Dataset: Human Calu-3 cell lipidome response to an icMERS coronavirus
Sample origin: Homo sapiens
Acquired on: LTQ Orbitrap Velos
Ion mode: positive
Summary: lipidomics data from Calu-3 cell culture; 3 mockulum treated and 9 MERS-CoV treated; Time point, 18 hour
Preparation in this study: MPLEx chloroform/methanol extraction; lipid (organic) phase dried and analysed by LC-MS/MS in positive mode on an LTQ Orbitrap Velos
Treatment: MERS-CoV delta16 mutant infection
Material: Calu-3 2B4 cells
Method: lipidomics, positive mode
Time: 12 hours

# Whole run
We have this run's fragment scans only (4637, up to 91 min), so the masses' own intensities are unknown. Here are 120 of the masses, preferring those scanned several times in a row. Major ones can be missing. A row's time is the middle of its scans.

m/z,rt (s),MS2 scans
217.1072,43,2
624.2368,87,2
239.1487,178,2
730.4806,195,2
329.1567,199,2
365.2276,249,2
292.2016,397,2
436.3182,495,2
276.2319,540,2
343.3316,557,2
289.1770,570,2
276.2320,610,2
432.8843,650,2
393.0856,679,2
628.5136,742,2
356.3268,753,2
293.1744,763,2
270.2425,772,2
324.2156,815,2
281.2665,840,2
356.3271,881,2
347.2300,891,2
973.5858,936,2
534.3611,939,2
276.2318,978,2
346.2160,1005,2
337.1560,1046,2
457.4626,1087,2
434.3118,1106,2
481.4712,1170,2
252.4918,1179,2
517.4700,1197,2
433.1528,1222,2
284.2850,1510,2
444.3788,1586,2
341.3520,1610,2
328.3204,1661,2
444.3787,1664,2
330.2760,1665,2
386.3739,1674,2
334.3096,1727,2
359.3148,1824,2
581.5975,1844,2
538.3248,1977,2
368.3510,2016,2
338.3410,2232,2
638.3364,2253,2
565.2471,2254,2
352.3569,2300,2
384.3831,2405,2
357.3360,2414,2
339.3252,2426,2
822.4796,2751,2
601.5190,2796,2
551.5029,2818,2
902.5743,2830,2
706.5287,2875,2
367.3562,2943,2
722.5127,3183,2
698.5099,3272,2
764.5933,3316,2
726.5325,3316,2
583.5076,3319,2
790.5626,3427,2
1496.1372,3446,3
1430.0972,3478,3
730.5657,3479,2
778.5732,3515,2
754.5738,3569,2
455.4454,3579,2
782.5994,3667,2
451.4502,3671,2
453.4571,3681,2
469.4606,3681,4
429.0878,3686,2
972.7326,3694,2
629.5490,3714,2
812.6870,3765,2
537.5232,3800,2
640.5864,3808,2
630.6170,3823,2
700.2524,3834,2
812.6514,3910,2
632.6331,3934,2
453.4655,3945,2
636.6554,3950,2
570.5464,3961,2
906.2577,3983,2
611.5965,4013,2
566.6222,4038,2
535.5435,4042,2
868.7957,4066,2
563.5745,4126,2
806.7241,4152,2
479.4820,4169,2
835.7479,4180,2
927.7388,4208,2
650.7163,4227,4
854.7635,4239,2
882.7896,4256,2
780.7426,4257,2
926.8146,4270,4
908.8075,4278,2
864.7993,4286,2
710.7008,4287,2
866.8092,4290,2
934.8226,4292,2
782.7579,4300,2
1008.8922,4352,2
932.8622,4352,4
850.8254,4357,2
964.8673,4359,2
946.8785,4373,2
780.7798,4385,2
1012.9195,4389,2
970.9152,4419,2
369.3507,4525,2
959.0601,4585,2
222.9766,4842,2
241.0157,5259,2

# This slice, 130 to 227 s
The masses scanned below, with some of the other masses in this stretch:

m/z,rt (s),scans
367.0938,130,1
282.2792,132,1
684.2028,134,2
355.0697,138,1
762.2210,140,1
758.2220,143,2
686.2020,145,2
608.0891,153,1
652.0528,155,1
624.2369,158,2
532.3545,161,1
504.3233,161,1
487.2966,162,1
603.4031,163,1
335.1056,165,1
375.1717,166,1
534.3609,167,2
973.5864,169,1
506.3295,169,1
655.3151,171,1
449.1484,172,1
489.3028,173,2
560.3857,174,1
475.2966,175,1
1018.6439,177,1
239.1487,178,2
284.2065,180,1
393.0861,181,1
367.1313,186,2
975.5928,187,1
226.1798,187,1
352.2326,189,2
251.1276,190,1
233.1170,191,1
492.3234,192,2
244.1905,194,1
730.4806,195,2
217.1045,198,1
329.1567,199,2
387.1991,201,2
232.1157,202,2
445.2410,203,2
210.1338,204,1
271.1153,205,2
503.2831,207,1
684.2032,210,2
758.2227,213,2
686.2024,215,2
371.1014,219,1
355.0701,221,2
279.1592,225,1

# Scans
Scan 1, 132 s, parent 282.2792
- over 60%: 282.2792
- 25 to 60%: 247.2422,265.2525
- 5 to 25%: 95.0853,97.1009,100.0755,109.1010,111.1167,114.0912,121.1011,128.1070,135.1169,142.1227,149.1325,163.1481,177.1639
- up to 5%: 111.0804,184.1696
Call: A weak lead: FA 18:1 amide, C18H35NO, [M+H]+. Confidence 0.61.
Fragment ions: 95.0853 C7H11+ (loss of C11H25NO); 97.1009 C7H13+ (loss of C11H23NO); 100.0755 C5H10NO+ (loss of C13H26); 109.1010 C8H13+ (loss of C10H23NO); 111.0804 C7H11O+ (loss of C11H25N); 111.1167 C8H15+ (loss of C10H21NO); 114.0912 C6H12NO+ (loss of C12H24); 121.1011 C9H13+; 128.1070 C7H14NO+ (loss of C11H22); 135.1169 C10H15+; 142.1227 C8H16NO+ (loss of C10H20); 149.1325 C11H17+; 184.1696 C11H22NO+ (loss of C7H14); 247.2422 C18H31+ (loss of H2O + NH3); 265.2525 C18H33O+ (loss of NH3); 282.2792 precursor

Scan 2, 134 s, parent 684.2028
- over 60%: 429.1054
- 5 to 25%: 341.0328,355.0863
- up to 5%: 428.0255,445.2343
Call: Reads as siloxane background ion. This scan alone may not settle the call. Confidence 0.93.

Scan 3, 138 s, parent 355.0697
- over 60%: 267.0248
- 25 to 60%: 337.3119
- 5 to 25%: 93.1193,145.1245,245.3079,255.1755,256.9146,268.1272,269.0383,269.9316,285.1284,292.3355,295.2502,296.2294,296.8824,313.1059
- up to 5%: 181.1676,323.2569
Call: Reads as siloxane background ion. This scan alone may not settle the call. Confidence 0.93.

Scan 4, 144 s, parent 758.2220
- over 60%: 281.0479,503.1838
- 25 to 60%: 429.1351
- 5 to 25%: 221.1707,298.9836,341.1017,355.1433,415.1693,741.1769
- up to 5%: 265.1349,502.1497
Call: Reads as siloxane background ion. This scan alone may not settle the call. Confidence 0.93.

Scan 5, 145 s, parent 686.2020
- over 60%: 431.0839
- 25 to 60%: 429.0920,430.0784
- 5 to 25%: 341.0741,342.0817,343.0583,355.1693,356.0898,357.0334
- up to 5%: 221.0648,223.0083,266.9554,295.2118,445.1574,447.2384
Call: Reads as siloxane background ion. This scan alone may not settle the call. Confidence 0.93.

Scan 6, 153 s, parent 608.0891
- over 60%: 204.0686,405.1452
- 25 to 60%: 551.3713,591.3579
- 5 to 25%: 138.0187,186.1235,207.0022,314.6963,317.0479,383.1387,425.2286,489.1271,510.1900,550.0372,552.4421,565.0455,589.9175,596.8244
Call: Ion formula probably C17H28N3O17P2+. This scan alone may not settle the call.

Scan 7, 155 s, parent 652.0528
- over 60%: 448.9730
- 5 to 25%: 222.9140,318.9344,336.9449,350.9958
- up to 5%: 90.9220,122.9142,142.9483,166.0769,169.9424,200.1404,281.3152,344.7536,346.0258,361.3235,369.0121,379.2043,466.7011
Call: Reads as inorganic or metal-containing ion. Confidence 0.80.

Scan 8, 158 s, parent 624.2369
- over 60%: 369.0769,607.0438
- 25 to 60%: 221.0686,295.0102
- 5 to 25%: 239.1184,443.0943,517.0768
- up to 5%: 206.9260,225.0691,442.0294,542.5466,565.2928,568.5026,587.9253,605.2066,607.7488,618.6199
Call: Reads as siloxane background ion. This scan alone may not settle the call. Confidence 0.93.

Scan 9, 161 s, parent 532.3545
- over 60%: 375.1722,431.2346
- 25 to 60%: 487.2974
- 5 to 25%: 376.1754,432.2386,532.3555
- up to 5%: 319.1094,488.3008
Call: Ranked ion formulas (unconfirmed): C31H51NO4P+, score 0.24. Precursor loses C2H7N to 487.2974.

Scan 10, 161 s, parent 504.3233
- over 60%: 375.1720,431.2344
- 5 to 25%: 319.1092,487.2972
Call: Ion formula probably C29H47NO4P+. Confidence 0.59.
Fragment ions: 319.1092 C17H20O4P+ (loss of C12H27N); 375.1720 C21H28O4P+ (loss of C8H19N); 431.2344 C25H36O4P+ (loss of C4H11N); 487.2972 C29H44O4P+ (loss of NH3)
Possible structures for C29H43O4P [M+NH4]+ (probability): CC(C)(C)c1cc2c(c(C(C)(C)C)c1)OP(=O)(O)Oc1c(cc(C(C)(C)C)cc1C(C)(C)C)C2, p=47%; none of these, p=53%

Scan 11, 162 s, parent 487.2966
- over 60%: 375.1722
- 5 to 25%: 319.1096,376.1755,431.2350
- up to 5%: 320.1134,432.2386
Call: Tentatively CC(C)(C)c1cc2c(c(C(C)(C)C)c1)OP(=O)(O)Oc1c(cc(C(C)(C)C)cc1C(C)(C)C)C2 (C29H43O4P, [M+H]+). Confidence 0.52.
Fragment ions: 319.1096 C17H20O4P+ (loss of C12H24); 375.1722 C21H28O4P+ (loss of C8H16); 431.2350 C25H36O4P+ (loss of C4H8)
Possible structures for C29H43O4P [M+H]+ (probability): CC(C)(C)c1cc2c(c(C(C)(C)C)c1)OP(=O)(O)Oc1c(cc(C(C)(C)C)cc1C(C)(C)C)C2, p=52%; CC(C)(C)c1ccc2c(C(C)(C)C)c1Cc1c(C(C)(C)C)ccc(c1C(C)(C)C)OP(=O)(O)O2, p=4%; COP1(=O)Oc2c(cc(C(C)(C)C)cc2C(C)(C)C)-c2cc(C(C)(C)C)cc(C(C)(C)C)c2O1, p=4%; CC(C)(C)c1cc2c(c(C(C)(C)C)c1)Cc1c(cc(C(C)(C)C)cc1C(C)(C)C)OP(=O)(O)O2, p=4%; none of these, p=36%

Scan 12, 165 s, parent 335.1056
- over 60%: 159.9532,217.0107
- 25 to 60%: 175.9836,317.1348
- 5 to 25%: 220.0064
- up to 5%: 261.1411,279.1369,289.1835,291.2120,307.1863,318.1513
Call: Ion formula probably C16H19N2O4S+. This scan alone may not settle the call.

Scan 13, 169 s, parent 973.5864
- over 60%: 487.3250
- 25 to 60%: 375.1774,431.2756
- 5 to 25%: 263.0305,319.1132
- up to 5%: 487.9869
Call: Ion formula probably C58H87O8P2+. This scan alone may not settle the call.

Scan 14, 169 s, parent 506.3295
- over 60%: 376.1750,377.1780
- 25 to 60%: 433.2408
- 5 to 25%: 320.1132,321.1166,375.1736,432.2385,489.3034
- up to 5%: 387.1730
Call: Ion formula probably C29H47NO4P+. The selected precursor is its M+2 isotope peak.

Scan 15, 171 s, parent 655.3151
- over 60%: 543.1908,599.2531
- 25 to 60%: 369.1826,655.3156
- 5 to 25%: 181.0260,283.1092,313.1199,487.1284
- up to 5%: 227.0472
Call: Ranked ion formulas (unconfirmed): C33H53O9P2+, score 0.30. Precursor loses C4H8 to 599.2531.

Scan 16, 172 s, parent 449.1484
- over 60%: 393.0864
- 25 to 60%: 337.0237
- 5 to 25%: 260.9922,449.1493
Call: Ion formula probably C19H31O8P2+. This scan alone may not settle the call. Confidence 0.71.
Fragment ions: 260.9922 C5H11O8P2+ (loss of C14H20); 337.0237 C11H15O8P2+ (loss of C8H16); 393.0864 C15H23O8P2+ (loss of C4H8); 449.1493 precursor
Possible structures for C19H30O8P2 [M+H]+ (probability): CC(C)(C)c1ccc(OP2(=O)OCC3(COP(=O)(O)OC3)CO2)c(C(C)(C)C)c1, p=32%; none of these, p=68%

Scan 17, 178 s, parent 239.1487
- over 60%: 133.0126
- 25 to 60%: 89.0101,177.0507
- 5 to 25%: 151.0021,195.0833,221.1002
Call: Composition C10H23O6+; not identified further. This scan alone may not settle the call. Some main peaks are unassigned, so the spectrum may be mixed.

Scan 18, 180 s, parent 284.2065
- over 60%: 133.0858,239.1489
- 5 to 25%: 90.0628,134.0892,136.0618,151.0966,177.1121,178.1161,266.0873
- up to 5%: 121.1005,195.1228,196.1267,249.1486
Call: Precursor loses C2H7N to 239.1489. By mass alone: 151.0966 C6H15O4+.

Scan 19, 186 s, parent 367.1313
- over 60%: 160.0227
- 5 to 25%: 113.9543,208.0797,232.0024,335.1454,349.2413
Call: Composition C17H23N2O5S+; not identified further. This scan alone may not settle the call.

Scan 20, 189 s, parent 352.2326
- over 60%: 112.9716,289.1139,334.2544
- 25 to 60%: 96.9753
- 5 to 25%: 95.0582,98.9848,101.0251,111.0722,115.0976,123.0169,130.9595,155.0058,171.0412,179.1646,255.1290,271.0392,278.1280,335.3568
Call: Composition C16H34NO7+; not identified further. This scan alone may not settle the call. Some main peaks are unassigned, so the spectrum may be mixed.

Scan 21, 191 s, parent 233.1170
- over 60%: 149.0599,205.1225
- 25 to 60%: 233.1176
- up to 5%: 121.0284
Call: Tentatively 5-(4-ethoxyphenyl)-3-methyl-5-oxopentanoic acid, CCOc1ccc(C(=O)CC(C)CC(=O)O)cc1 or a related isomer (C14H18O4, [M+H-H2O]+). Confidence 0.52.
Fragment ions: 149.0599 C9H9O2+ (loss of C5H8O); 205.1225 C13H17O2+ (loss of CO); 233.1176 precursor
Possible structures for C14H18O4 [M+H-H2O]+ (probability): 5-(4-ethoxyphenyl)-3-methyl-5-oxopentanoic acid, CCOc1ccc(C(=O)CC(C)CC(=O)O)cc1, p=29%; none of these, p=71%

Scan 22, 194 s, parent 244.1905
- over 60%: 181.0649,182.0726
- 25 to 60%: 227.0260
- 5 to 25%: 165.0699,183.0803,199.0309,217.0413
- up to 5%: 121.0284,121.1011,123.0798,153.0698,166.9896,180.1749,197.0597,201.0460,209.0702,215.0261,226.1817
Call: Ion formula probably C13H26NO3+. This scan alone may not settle the call. Some main peaks are unassigned, so the spectrum may be mixed.

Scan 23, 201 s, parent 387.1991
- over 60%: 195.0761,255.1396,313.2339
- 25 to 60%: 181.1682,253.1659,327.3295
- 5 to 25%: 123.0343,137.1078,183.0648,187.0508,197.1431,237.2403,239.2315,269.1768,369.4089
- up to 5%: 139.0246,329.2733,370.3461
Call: Ion formula probably C17H32NaO8+. This scan alone may not settle the call.

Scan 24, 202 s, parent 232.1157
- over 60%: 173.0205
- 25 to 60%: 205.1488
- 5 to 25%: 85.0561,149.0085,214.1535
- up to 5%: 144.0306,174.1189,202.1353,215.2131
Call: Ion formula probably C8H19NNaO5+. This ion alone may not settle the call. Some main peaks are unassigned, so the spectrum may be mixed.

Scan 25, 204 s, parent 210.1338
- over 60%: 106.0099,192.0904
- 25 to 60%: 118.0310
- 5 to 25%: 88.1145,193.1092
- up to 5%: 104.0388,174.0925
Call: Ion formula probably C8H20NO5+. This scan alone may not settle the call. Some main peaks are unassigned, so the spectrum may be mixed.

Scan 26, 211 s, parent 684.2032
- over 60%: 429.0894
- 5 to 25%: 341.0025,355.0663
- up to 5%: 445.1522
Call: Reads as siloxane background ion. This scan alone may not settle the call. Confidence 0.93.

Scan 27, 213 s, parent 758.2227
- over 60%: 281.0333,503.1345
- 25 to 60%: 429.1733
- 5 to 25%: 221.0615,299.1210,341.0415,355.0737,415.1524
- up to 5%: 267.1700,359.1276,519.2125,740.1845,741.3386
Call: Reads as siloxane background ion. This scan alone may not settle the call. Confidence 0.93.

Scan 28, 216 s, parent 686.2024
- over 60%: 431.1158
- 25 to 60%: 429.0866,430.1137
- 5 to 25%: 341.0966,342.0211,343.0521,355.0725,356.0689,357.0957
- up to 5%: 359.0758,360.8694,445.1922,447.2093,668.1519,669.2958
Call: Reads as siloxane background ion. This scan alone may not settle the call. Confidence 0.93.

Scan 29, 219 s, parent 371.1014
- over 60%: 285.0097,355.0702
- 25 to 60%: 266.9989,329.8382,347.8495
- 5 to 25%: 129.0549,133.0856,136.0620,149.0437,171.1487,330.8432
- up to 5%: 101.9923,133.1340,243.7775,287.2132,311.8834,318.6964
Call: Reads as siloxane background ion. Confidence 0.95.

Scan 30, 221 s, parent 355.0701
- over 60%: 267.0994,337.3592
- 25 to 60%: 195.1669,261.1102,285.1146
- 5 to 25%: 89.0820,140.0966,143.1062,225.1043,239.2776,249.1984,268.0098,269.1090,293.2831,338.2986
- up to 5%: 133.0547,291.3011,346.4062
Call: Reads as siloxane background ion. This scan alone may not settle the call. Confidence 0.93.

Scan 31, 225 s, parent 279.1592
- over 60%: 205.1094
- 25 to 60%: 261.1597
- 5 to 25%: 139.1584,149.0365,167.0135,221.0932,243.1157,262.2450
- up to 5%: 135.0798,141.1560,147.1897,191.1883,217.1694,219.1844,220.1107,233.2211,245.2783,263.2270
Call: Ion formula probably C16H23O4+. This scan alone may not settle the call. Some main peaks are unassigned, so the spectrum may be mixed.

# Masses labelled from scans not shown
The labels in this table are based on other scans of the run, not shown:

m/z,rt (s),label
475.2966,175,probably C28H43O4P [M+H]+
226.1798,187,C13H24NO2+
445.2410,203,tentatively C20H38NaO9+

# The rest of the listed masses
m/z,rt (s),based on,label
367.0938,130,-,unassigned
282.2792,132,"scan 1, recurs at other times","tentatively FA 18:1 amide, C18H35NO [M+H]+, usually a lab contaminant (perhaps background, or a peak's tail)"
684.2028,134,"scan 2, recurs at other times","probably a siloxane background ion (perhaps background, or a peak's tail)"
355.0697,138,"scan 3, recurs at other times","probably a siloxane background ion (perhaps background, or a peak's tail)"
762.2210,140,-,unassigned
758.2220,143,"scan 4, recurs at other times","probably a siloxane background ion (perhaps background, or a peak's tail)"
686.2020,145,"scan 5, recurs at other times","probably a siloxane background ion (perhaps background, or a peak's tail)"
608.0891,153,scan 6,tentatively C17H28N3O17P2+
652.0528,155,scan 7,probably an inorganic or metal-containing ion
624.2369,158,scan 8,probably a siloxane background ion
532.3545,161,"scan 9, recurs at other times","unassigned (perhaps background, or a peak's tail)"
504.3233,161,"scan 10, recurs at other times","tentatively C29H47NO4P+ (perhaps background, or a peak's tail)"
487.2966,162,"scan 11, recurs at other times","tentatively CC(C)(C)c1cc2c(c(C(C)(C)C)c1)OP(=O)(O)Oc1c(cc(C(C)(C)C)cc1C(C)(C)C)C2, C29H43O4P [M+H]+, usually a lab contaminant (perhaps background, or a peak's tail)"
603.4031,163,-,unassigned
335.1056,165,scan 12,tentatively C16H19N2O4S+
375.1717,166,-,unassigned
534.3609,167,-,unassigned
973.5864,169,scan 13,tentatively C58H87O8P2+
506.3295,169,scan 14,perhaps an isotope peak of C29H47NO4P+
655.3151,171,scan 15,unassigned
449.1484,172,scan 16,tentatively C19H31O8P2+
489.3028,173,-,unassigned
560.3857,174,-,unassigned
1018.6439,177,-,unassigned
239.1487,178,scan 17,probably C10H23O6+ (the spectrum may be mixed)
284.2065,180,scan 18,unassigned
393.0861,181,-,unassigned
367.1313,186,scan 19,probably C17H23N2O5S+
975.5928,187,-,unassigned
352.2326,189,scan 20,probably C16H34NO7+ (the spectrum may be mixed)
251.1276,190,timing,probably [M+H]+ of the molecule that gives 233.1170 (C14H18O4)
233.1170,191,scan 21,"tentatively 5-(4-ethoxyphenyl)-3-methyl-5-oxopentanoic acid or an isomer, C14H18O4 [M+H-H2O]+"
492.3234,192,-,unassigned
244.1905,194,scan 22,tentatively C13H26NO3+ (the spectrum may be mixed)
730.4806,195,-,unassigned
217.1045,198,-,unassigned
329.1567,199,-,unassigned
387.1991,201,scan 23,tentatively C17H32NaO8+
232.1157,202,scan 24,tentatively C8H19NNaO5+ (the spectrum may be mixed)
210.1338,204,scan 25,tentatively C8H20NO5+ (the spectrum may be mixed)
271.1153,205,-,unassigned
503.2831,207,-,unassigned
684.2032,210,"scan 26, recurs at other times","probably a siloxane background ion (perhaps background, or a peak's tail)"
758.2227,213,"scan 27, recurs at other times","probably a siloxane background ion (perhaps background, or a peak's tail)"
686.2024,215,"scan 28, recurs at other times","probably a siloxane background ion (perhaps background, or a peak's tail)"
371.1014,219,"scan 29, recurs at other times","probably a siloxane background ion (perhaps background, or a peak's tail)"
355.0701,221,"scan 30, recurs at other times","probably a siloxane background ion (perhaps background, or a peak's tail)"
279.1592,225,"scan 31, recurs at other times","tentatively C16H23O4+ (the spectrum may be mixed) (perhaps background, or a peak's tail)"

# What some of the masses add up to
- At 191 s, 2 masses probably come from one molecule, tentatively 5-(4-ethoxyphenyl)-3-methyl-5-oxopentanoic acid or an isomer (C14H18O4): 233.1170 [M+H-H2O]+ and 251.1276 [M+H]+.